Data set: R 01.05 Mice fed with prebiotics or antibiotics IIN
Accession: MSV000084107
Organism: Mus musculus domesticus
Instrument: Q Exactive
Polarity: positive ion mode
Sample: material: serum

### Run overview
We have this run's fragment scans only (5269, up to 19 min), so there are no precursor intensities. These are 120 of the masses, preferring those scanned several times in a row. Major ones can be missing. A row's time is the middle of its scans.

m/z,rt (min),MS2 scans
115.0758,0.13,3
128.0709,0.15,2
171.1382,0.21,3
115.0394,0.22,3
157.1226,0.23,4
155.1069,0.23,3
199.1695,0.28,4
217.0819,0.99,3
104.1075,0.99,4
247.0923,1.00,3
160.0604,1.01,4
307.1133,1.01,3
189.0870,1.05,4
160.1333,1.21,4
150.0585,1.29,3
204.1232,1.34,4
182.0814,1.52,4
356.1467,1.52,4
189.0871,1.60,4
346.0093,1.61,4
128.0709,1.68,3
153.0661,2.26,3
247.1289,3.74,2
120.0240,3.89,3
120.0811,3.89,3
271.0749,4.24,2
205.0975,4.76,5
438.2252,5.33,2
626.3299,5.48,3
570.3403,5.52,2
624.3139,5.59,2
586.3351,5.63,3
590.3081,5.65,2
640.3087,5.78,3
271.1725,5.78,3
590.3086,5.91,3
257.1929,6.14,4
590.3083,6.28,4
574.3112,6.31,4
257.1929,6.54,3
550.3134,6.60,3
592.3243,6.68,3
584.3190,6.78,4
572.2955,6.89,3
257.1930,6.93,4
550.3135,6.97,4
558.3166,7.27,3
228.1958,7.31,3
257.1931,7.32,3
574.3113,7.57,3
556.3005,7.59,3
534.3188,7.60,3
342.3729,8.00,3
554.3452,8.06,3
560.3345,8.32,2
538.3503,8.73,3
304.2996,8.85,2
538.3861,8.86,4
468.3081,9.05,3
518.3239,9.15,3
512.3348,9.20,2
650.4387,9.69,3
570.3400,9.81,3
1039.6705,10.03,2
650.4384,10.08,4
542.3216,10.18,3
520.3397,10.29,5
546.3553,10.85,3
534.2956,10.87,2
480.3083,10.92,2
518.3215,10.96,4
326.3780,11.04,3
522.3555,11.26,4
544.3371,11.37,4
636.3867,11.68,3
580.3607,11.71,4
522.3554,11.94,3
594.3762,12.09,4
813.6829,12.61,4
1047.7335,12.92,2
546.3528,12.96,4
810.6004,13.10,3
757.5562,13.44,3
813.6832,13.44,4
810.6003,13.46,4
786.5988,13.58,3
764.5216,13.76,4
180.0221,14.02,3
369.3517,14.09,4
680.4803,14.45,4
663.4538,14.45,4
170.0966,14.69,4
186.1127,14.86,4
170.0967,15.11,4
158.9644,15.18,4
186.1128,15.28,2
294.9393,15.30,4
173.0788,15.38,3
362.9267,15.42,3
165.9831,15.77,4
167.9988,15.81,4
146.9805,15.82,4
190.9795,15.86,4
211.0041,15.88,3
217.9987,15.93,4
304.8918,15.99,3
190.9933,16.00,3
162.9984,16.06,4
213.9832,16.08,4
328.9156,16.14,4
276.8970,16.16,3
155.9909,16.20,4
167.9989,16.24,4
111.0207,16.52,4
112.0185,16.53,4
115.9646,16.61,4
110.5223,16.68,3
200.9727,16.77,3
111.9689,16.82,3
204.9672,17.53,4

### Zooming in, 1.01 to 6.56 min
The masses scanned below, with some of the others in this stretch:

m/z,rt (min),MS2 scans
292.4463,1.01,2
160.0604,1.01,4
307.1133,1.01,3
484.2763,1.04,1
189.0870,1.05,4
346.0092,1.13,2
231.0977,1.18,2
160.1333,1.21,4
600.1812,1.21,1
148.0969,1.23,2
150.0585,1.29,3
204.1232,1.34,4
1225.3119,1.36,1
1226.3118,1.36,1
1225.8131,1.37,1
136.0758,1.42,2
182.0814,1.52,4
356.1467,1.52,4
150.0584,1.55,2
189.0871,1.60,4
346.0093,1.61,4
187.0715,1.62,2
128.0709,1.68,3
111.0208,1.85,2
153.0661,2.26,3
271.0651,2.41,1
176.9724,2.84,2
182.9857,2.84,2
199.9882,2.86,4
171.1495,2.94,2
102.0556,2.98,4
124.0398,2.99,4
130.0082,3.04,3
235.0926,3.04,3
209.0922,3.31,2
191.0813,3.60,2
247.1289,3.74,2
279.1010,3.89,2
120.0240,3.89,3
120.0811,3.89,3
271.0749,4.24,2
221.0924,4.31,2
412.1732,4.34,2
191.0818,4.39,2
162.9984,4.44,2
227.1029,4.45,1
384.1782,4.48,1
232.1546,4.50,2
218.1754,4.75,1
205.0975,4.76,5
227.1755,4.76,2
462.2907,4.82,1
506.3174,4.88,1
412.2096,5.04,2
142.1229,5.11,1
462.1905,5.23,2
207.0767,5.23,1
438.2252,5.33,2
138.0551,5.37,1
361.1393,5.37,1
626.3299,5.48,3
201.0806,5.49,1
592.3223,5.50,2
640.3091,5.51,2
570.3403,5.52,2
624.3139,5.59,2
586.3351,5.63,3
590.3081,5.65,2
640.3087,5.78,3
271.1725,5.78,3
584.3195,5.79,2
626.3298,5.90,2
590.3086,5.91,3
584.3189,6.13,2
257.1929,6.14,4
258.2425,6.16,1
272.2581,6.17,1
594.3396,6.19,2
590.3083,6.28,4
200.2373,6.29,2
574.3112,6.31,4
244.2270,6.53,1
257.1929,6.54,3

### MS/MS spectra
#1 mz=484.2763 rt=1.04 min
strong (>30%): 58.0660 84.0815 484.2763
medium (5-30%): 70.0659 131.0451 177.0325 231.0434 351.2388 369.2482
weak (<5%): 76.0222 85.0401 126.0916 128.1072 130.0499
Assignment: No confident formula. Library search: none.

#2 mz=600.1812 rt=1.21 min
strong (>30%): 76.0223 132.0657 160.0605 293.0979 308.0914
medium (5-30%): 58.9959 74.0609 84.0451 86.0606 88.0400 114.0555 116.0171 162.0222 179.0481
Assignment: No confident formula. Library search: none.

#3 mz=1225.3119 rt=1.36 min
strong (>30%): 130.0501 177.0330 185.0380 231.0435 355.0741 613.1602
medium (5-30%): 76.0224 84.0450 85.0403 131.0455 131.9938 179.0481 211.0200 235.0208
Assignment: No confident formula. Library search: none.

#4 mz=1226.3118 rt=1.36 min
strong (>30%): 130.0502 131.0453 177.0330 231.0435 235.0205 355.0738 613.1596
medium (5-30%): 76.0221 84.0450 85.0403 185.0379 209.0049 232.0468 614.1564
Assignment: No confident formula. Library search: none.

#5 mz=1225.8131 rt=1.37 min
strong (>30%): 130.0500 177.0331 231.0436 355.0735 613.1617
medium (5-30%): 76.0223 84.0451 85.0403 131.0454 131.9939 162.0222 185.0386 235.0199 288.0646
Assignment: No confident formula. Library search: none.

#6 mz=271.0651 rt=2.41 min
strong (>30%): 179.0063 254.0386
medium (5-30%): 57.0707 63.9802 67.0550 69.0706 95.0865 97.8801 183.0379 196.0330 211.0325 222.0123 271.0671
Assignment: Precursor loses NH3 to 254.0386, C2H5NO2 to 196.0330. Candidate ion formulas, none certain: C7H12N4NaO6+, score 0.18. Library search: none.

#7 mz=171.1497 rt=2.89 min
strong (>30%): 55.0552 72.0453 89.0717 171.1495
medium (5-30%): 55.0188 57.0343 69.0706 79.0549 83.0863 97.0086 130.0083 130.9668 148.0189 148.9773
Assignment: Ion C9H19N2O+, likely [M+H]+ of C9H18N2O; structure open.
Peak assignments: 171.1495 = precursor; 89.0717 = C3H9N2O+; 83.0863 = C6H11+; 79.0549 = C6H7+; 72.0453 = C3H6NO+; 69.0706 = C5H9+; 57.0343 = C3H5O+; 55.0552 = C4H7+; 55.0188 = C3H3O+
Ranked candidates for C9H18N2O [M+H]+: 3-Cyclohexyl-1,1-dimethylurea, CN(C)C(=O)NC1CCCCC1 (37%); other (63%)

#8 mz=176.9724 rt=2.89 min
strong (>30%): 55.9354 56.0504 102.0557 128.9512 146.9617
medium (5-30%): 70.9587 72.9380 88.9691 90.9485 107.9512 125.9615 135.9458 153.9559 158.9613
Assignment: Likely iron adduct ion: FeC3H7NO4+. This scan alone may not settle the call.

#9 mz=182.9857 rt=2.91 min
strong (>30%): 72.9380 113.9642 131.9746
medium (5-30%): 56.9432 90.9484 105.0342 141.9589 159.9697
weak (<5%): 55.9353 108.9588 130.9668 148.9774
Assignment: Reads as inorganic or metal-containing ion.

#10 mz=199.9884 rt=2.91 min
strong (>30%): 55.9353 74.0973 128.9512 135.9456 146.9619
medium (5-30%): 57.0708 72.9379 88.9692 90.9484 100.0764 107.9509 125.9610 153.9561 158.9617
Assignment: Reads as inorganic or metal-containing ion.

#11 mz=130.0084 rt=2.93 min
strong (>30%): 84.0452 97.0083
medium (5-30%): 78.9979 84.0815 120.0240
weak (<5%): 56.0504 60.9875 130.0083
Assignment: Likely aluminium adduct ion: AlC3H5NO3+.

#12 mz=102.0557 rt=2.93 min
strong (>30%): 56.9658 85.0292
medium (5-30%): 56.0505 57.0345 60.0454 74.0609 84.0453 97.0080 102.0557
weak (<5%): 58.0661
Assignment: Ion C4H8NO2+, likely [M+H]+ of C4H7NO2; structure open.
Peak assignments: 102.0557 = precursor; 85.0292 = C4H5O2+; 84.0453 = C4H6NO+; 74.0609 = C3H8NO+; 60.0454 = C2H6NO+; 57.0345 = C3H5O+; 56.0505 = C3H6N+
Ranked candidates for C4H7NO2 [M+H]+: Acetoacetamide, CC(=O)CC(N)=O (27%); other (73%)

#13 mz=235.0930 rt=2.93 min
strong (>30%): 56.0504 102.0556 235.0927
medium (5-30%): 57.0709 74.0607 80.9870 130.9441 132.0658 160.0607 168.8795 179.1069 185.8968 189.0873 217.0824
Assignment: [M+H]+ of C8H14N2O6; best candidate, uncertain: Ethylenediaminetriacetic acid, O=C(O)CNCCN(CC(=O)O)CC(=O)O. Likely class: Carboxylic acids and derivatives.
Peak assignments: 235.0927 = precursor; 217.0824 = C8H13N2O5+; 189.0873 = C7H13N2O4+; 160.0607 = C6H10NO4+; 132.0658 = C5H10NO3+; 102.0556 = C4H8NO2+; 74.0607 = C3H8NO+; 57.0709 = C4H9+; 56.0504 = C3H6N+
Ranked candidates for C8H14N2O6 [M+H]+: Ethylenediaminetriacetic acid, O=C(O)CNCCN(CC(=O)O)CC(=O)O (68%); other (32%)

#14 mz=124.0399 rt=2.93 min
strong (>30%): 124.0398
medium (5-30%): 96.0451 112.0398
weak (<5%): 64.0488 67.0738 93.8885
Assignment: Tentative composition C6H6NO2+.
Peak assignments: 124.0398 = precursor; 96.0451 = C5H6NO+

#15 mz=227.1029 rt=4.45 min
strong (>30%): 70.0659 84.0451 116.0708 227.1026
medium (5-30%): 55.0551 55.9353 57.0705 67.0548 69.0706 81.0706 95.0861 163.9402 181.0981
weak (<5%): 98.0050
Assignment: [M+H]+ of C10H14N2O4; a weak lead is PyroGlu-Pro, O=C1CCC(C(=O)N2CCCC2C(=O)O)N1 or something close to it. Likely class: Carboxylic acids and derivatives.
Peak assignments: 227.1026 = precursor; 181.0981 = C9H13N2O2+; 116.0708 = C5H10NO2+; 95.0861 = C7H11+; 84.0451 = C4H6NO+; 81.0706 = C6H9+; 70.0659 = C4H8N+; 69.0706 = C5H9+; 67.0548 = C5H7+; 57.0705 = C4H9+; 55.0551 = C4H7+

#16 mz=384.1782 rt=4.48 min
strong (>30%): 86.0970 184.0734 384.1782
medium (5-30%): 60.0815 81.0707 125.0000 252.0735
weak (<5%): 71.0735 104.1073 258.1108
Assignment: A weak lead: LPC 7:1;O, C15H30NO8P, [M+H]+.
Peak assignments: 384.1782 = precursor; 184.0734 = C5H15NO4P+; 125.0000 = C2H6O4P+; 86.0970 = C5H12N+; 81.0707 = C6H9+; 60.0815 = C3H10N+

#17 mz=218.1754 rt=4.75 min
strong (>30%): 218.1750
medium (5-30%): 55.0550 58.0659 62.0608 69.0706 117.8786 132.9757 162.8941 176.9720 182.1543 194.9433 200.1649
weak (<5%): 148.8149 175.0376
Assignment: [M+H]+ of C11H23NO3; best candidate, uncertain: 9-(2-hydroxyethylamino)nonanoic acid, O=C(O)CCCCCCCCNCCO.
Peak assignments: 218.1750 = precursor; 200.1649 = C11H22NO2+; 182.1543 = C11H20NO+; 69.0706 = C5H9+; 62.0608 = C2H8NO+; 58.0659 = C3H8N+; 55.0550 = C4H7+
Ranked candidates for C11H23NO3 [M+H]+: 9-(2-hydroxyethylamino)nonanoic acid, O=C(O)CCCCCCCCNCCO (51%); other (49%)

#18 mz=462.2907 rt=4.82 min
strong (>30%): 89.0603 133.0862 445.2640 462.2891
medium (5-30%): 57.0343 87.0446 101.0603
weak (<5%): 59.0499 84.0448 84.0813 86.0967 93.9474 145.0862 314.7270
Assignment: No confident formula. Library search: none.

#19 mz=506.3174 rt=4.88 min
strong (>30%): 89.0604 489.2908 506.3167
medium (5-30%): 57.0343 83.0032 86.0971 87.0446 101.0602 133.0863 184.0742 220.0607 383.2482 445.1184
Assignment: No confident formula. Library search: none.

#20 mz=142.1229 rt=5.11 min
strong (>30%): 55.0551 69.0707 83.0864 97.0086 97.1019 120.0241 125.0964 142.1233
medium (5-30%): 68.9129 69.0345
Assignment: The ion is C8H16NO+. This scan alone may not settle the call.
Peak assignments: 142.1233 = precursor; 125.0964 = C8H13O+; 97.1019 = C7H13+; 83.0864 = C6H11+; 69.0707 = C5H9+; 69.0345 = C4H5O+; 55.0551 = C4H7+

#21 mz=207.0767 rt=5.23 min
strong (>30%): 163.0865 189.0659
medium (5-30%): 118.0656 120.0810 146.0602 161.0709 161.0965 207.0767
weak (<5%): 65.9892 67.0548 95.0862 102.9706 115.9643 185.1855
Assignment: Ion C10H11N2O3+, likely [M+H]+ of C10H10N2O3; structure open.
Peak assignments: 207.0767 = precursor; 189.0659 = C10H9N2O2+; 163.0865 = C9H11N2O+; 161.0709 = C9H9N2O+; 146.0602 = C9H8NO+; 120.0810 = C8H10N+; 118.0656 = C8H8N+; 95.0862 = C7H11+

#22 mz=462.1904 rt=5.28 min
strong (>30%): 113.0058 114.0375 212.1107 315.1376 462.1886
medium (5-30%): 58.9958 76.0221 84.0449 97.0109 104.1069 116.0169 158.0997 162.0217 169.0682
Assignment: Candidate ion formulas, none certain: C19H32N3O8S+, score 0.64. The first would be C19H31N3O8S as [M+H]+. If C19H32N3O8S+: assigned ions: 315.1376 C14H23N2O4S+, 212.1107 C11H18NOS+, 169.0682 C9H13OS+, 158.0997 C8H16NS+, 116.0169 C4H6NOS+, 114.0375 C5H8NS+, 113.0058 C5H5OS+, 104.1069 C5H14NO+, 97.0109 C5H5S+, 84.0449 C4H6NO+, 76.0221 C2H6NS+, 58.9958 C2H3S+. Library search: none.

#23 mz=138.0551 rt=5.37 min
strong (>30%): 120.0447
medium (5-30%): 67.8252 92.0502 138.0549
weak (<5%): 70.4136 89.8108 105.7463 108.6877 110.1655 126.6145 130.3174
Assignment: The ion is C7H8NO2+.
Peak assignments: 138.0549 = precursor; 120.0447 = C7H6NO+; 92.0502 = C6H6N+

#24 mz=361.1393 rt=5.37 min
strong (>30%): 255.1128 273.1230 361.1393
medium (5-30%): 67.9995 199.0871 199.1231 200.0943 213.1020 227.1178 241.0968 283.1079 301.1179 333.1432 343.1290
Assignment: Ion C18H21N2O6+, likely [M+H]+ of C18H20N2O6; structure open.

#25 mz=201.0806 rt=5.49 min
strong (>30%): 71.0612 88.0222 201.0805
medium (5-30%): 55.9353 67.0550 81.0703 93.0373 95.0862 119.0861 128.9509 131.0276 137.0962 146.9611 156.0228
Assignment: Precursor loses C2H7N to 156.0228. Candidate ion formulas, none certain: C7H13N4OS+, score 0.46. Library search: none.

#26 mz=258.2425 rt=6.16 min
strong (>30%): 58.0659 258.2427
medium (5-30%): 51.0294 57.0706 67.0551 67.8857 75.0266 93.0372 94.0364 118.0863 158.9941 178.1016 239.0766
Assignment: Tentative composition C15H32NO2+.

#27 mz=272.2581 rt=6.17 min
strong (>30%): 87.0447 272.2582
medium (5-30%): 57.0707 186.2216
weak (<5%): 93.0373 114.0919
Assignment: Likely 3-carboxypropyl-decyl-dimethylazanium, CCCCCCCCCC[N+](C)(C)CCCC(=O)O or a close isomer (C16H34NO2, [M]+). Likely class: Fatty Acyls.
Peak assignments: 272.2582 = precursor; 186.2216 = C12H28N+; 114.0919 = C6H12NO+; 87.0447 = C4H7O2+; 57.0707 = C4H9+

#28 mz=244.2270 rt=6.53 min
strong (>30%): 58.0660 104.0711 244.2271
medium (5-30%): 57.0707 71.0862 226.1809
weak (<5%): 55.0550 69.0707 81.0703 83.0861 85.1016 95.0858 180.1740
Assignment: Ion C14H30NO2+, likely [M+H]+ of C14H29NO2; structure open. Likely class: Carboxylic acids and derivatives.
Peak assignments: 244.2271 = precursor; 104.0711 = C4H10NO2+; 95.0858 = C7H11+; 85.1016 = C6H13+; 71.0862 = C5H11+; 58.0660 = C3H8N+; 57.0707 = C4H9+; 55.0550 = C4H7+
Ranked candidates for C14H29NO2 [M+H]+: carboxymethyl-decyl-dimethylazanium, CCCCCCCCCC[N+](C)(C)CC(=O)[O-] (17%); CCCCCCCCC(C)NC(CC)C(=O)O (in silico) (3%); other (80%)

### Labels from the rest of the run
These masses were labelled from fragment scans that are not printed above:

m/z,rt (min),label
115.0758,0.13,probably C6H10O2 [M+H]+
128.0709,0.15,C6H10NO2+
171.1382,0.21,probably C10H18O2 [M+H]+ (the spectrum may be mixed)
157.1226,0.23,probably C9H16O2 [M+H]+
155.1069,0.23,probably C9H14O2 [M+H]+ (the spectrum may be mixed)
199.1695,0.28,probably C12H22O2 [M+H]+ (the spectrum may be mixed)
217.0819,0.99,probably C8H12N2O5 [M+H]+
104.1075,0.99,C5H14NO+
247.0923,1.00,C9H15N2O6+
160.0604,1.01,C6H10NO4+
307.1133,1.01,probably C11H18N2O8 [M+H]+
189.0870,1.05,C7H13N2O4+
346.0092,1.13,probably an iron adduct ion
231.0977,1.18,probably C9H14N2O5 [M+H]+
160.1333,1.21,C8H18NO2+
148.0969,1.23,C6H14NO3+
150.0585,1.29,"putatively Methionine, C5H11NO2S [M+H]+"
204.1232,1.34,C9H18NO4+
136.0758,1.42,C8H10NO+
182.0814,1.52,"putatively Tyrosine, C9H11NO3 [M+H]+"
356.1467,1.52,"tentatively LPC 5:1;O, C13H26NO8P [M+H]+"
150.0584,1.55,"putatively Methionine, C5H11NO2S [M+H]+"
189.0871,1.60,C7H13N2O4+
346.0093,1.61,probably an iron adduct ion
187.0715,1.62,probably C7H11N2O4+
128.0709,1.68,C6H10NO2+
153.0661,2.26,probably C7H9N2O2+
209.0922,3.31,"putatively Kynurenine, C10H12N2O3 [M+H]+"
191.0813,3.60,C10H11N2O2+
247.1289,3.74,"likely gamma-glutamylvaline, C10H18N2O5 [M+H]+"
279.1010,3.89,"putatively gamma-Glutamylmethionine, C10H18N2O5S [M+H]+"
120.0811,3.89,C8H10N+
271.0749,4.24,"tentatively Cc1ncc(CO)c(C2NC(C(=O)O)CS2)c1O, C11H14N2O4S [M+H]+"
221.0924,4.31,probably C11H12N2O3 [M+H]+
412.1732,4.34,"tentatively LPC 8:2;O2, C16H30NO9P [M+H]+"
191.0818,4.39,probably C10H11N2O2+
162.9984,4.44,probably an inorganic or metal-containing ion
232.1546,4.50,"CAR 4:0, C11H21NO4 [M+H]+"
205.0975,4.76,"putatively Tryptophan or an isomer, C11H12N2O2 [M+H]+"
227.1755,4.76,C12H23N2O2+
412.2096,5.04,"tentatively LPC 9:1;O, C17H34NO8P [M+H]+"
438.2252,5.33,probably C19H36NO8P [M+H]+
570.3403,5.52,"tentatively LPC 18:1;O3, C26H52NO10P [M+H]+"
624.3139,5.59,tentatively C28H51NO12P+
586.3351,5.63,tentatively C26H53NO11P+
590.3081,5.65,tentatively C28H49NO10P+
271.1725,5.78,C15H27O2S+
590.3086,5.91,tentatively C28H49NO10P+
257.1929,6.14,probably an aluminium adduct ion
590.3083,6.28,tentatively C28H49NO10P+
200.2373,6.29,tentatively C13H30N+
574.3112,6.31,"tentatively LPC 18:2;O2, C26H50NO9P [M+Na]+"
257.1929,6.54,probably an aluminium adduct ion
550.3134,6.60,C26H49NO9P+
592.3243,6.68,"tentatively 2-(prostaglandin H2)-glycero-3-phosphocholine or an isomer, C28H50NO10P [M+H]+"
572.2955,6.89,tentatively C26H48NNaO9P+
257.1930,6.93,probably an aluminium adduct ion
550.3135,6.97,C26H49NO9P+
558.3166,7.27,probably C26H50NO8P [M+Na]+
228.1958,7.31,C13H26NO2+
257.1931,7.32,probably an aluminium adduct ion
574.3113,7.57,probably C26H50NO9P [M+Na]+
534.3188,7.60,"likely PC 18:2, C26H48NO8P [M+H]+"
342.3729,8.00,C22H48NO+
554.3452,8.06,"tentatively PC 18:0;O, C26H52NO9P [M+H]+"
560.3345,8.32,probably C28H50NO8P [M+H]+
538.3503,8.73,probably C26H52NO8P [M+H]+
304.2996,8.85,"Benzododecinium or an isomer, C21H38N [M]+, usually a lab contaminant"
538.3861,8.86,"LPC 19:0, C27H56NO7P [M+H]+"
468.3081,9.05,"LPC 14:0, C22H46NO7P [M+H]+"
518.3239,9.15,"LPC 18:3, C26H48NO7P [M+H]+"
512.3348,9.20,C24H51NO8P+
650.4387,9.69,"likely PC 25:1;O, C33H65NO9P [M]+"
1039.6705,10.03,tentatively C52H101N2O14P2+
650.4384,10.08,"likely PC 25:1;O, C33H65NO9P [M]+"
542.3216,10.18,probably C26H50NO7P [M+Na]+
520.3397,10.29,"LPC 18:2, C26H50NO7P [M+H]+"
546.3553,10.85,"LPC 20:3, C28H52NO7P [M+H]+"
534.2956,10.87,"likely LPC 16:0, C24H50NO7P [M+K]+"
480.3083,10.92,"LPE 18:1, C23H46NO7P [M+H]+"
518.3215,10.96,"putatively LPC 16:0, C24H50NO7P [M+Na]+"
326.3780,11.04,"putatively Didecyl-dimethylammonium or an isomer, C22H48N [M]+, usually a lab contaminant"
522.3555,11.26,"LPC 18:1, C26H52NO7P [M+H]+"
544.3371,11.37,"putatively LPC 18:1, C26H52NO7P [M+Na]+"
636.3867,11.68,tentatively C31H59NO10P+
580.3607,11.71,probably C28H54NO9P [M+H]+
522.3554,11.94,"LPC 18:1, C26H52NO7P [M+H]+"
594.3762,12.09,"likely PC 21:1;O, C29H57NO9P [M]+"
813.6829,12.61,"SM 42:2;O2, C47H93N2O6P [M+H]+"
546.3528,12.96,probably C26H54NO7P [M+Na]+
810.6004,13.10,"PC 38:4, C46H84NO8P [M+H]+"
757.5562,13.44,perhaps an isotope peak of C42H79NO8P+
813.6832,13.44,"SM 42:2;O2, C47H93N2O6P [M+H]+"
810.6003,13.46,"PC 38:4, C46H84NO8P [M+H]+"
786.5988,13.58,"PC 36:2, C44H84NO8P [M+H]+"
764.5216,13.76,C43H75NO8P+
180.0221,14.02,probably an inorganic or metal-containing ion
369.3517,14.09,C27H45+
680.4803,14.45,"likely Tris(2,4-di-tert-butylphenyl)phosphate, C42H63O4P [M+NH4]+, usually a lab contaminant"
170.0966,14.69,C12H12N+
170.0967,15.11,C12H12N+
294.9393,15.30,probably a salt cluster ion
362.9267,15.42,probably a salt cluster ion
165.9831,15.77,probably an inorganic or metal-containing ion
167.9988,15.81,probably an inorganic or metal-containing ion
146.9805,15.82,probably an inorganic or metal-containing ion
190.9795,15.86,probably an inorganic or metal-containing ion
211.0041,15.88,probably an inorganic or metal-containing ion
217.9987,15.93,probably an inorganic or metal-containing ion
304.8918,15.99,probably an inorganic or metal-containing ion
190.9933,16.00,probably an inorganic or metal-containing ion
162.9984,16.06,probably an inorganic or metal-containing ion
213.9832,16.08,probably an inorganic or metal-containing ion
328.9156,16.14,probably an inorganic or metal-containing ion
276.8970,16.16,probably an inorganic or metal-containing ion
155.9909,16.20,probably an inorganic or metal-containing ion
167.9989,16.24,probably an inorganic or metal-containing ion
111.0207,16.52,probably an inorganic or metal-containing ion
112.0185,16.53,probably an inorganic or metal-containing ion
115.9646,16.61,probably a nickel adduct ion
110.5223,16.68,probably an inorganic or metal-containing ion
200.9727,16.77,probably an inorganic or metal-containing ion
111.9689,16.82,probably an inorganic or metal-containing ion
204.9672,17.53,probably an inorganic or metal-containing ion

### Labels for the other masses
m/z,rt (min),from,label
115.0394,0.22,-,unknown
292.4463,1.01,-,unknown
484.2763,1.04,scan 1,unknown
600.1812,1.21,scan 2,unknown
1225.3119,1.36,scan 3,unknown
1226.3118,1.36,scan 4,unknown
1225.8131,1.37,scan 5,unknown
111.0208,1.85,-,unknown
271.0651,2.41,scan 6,unknown
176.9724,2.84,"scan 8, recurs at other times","probably an iron adduct ion (perhaps background, or a peak's tail)"
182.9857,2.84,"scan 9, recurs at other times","probably an inorganic or metal-containing ion (perhaps background, or a peak's tail)"
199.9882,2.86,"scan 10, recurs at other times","probably an inorganic or metal-containing ion (perhaps background, or a peak's tail)"
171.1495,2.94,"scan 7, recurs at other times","probably C9H18N2O [M+H]+ (perhaps background, or a peak's tail)"
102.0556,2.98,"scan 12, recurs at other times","probably C4H7NO2 [M+H]+ (perhaps background, or a peak's tail)"
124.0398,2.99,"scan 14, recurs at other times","tentatively C6H6NO2+ (perhaps background, or a peak's tail)"
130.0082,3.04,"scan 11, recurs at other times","probably an aluminium adduct ion (perhaps background, or a peak's tail)"
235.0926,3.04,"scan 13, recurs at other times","tentatively Ethylenediaminetriacetic acid, C8H14N2O6 [M+H]+ (perhaps background, or a peak's tail)"
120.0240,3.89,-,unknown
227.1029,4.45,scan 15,"tentatively PyroGlu-Pro or an isomer, C10H14N2O4 [M+H]+"
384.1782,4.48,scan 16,"tentatively LPC 7:1;O, C15H30NO8P [M+H]+"
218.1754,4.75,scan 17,"tentatively 9-(2-hydroxyethylamino)nonanoic acid, C11H23NO3 [M+H]+"
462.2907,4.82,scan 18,unknown
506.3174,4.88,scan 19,unknown
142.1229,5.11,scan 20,probably C8H16NO+
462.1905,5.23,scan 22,unknown
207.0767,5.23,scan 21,probably C10H10N2O3 [M+H]+
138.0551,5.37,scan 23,C7H8NO2+
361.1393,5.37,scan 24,probably C18H20N2O6 [M+H]+
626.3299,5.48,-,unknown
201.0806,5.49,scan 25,unknown
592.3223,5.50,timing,probably [M+Na]+ of the molecule that gives 570.3403 (tentatively LPC 18:1;O3)
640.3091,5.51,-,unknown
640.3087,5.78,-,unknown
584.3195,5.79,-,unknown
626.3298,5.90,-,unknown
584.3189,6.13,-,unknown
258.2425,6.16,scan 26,tentatively C15H32NO2+
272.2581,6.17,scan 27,"likely 3-carboxypropyl-decyl-dimethylazanium or an isomer, C16H34NO2 [M]+, usually a lab contaminant"
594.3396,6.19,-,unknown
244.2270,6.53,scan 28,probably C14H29NO2 [M+H]+
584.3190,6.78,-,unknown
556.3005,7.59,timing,probably [M+Na]+ of the molecule that gives 534.3188 (likely PC 18:2)
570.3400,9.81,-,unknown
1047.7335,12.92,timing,probably [2M+H]+ of the molecule that gives 546.3528 (C26H54NO7P)
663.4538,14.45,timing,"probably [M+H]+ of the molecule that gives 680.4803 (likely Tris(2,4-di-tert-butylphenyl)phosphate), usually a lab contaminant"
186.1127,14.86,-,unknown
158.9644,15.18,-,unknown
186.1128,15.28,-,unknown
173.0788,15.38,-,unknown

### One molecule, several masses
- At 5.52 min, 2 masses probably come from one molecule, tentatively LPC 18:1;O3 (C26H52NO10P): 570.3403 [M+H]+ and 592.3223 [M+Na]+.
- At 7.60 min, 2 masses probably come from one molecule, likely PC 18:2 (C26H48NO8P): 534.3188 [M+H]+ and 556.3005 [M+Na]+.
- At 12.96 min, 2 masses probably come from one molecule, C26H54NO7P: 546.3528 [M+Na]+ and 1047.7335 [2M+H]+.
- At 14.45 min, 2 masses probably come from one molecule, likely Tris(2,4-di-tert-butylphenyl)phosphate (C42H63O4P), usually a lab contaminant: 680.4803 [M+NH4]+ and 663.4538 [M+H]+.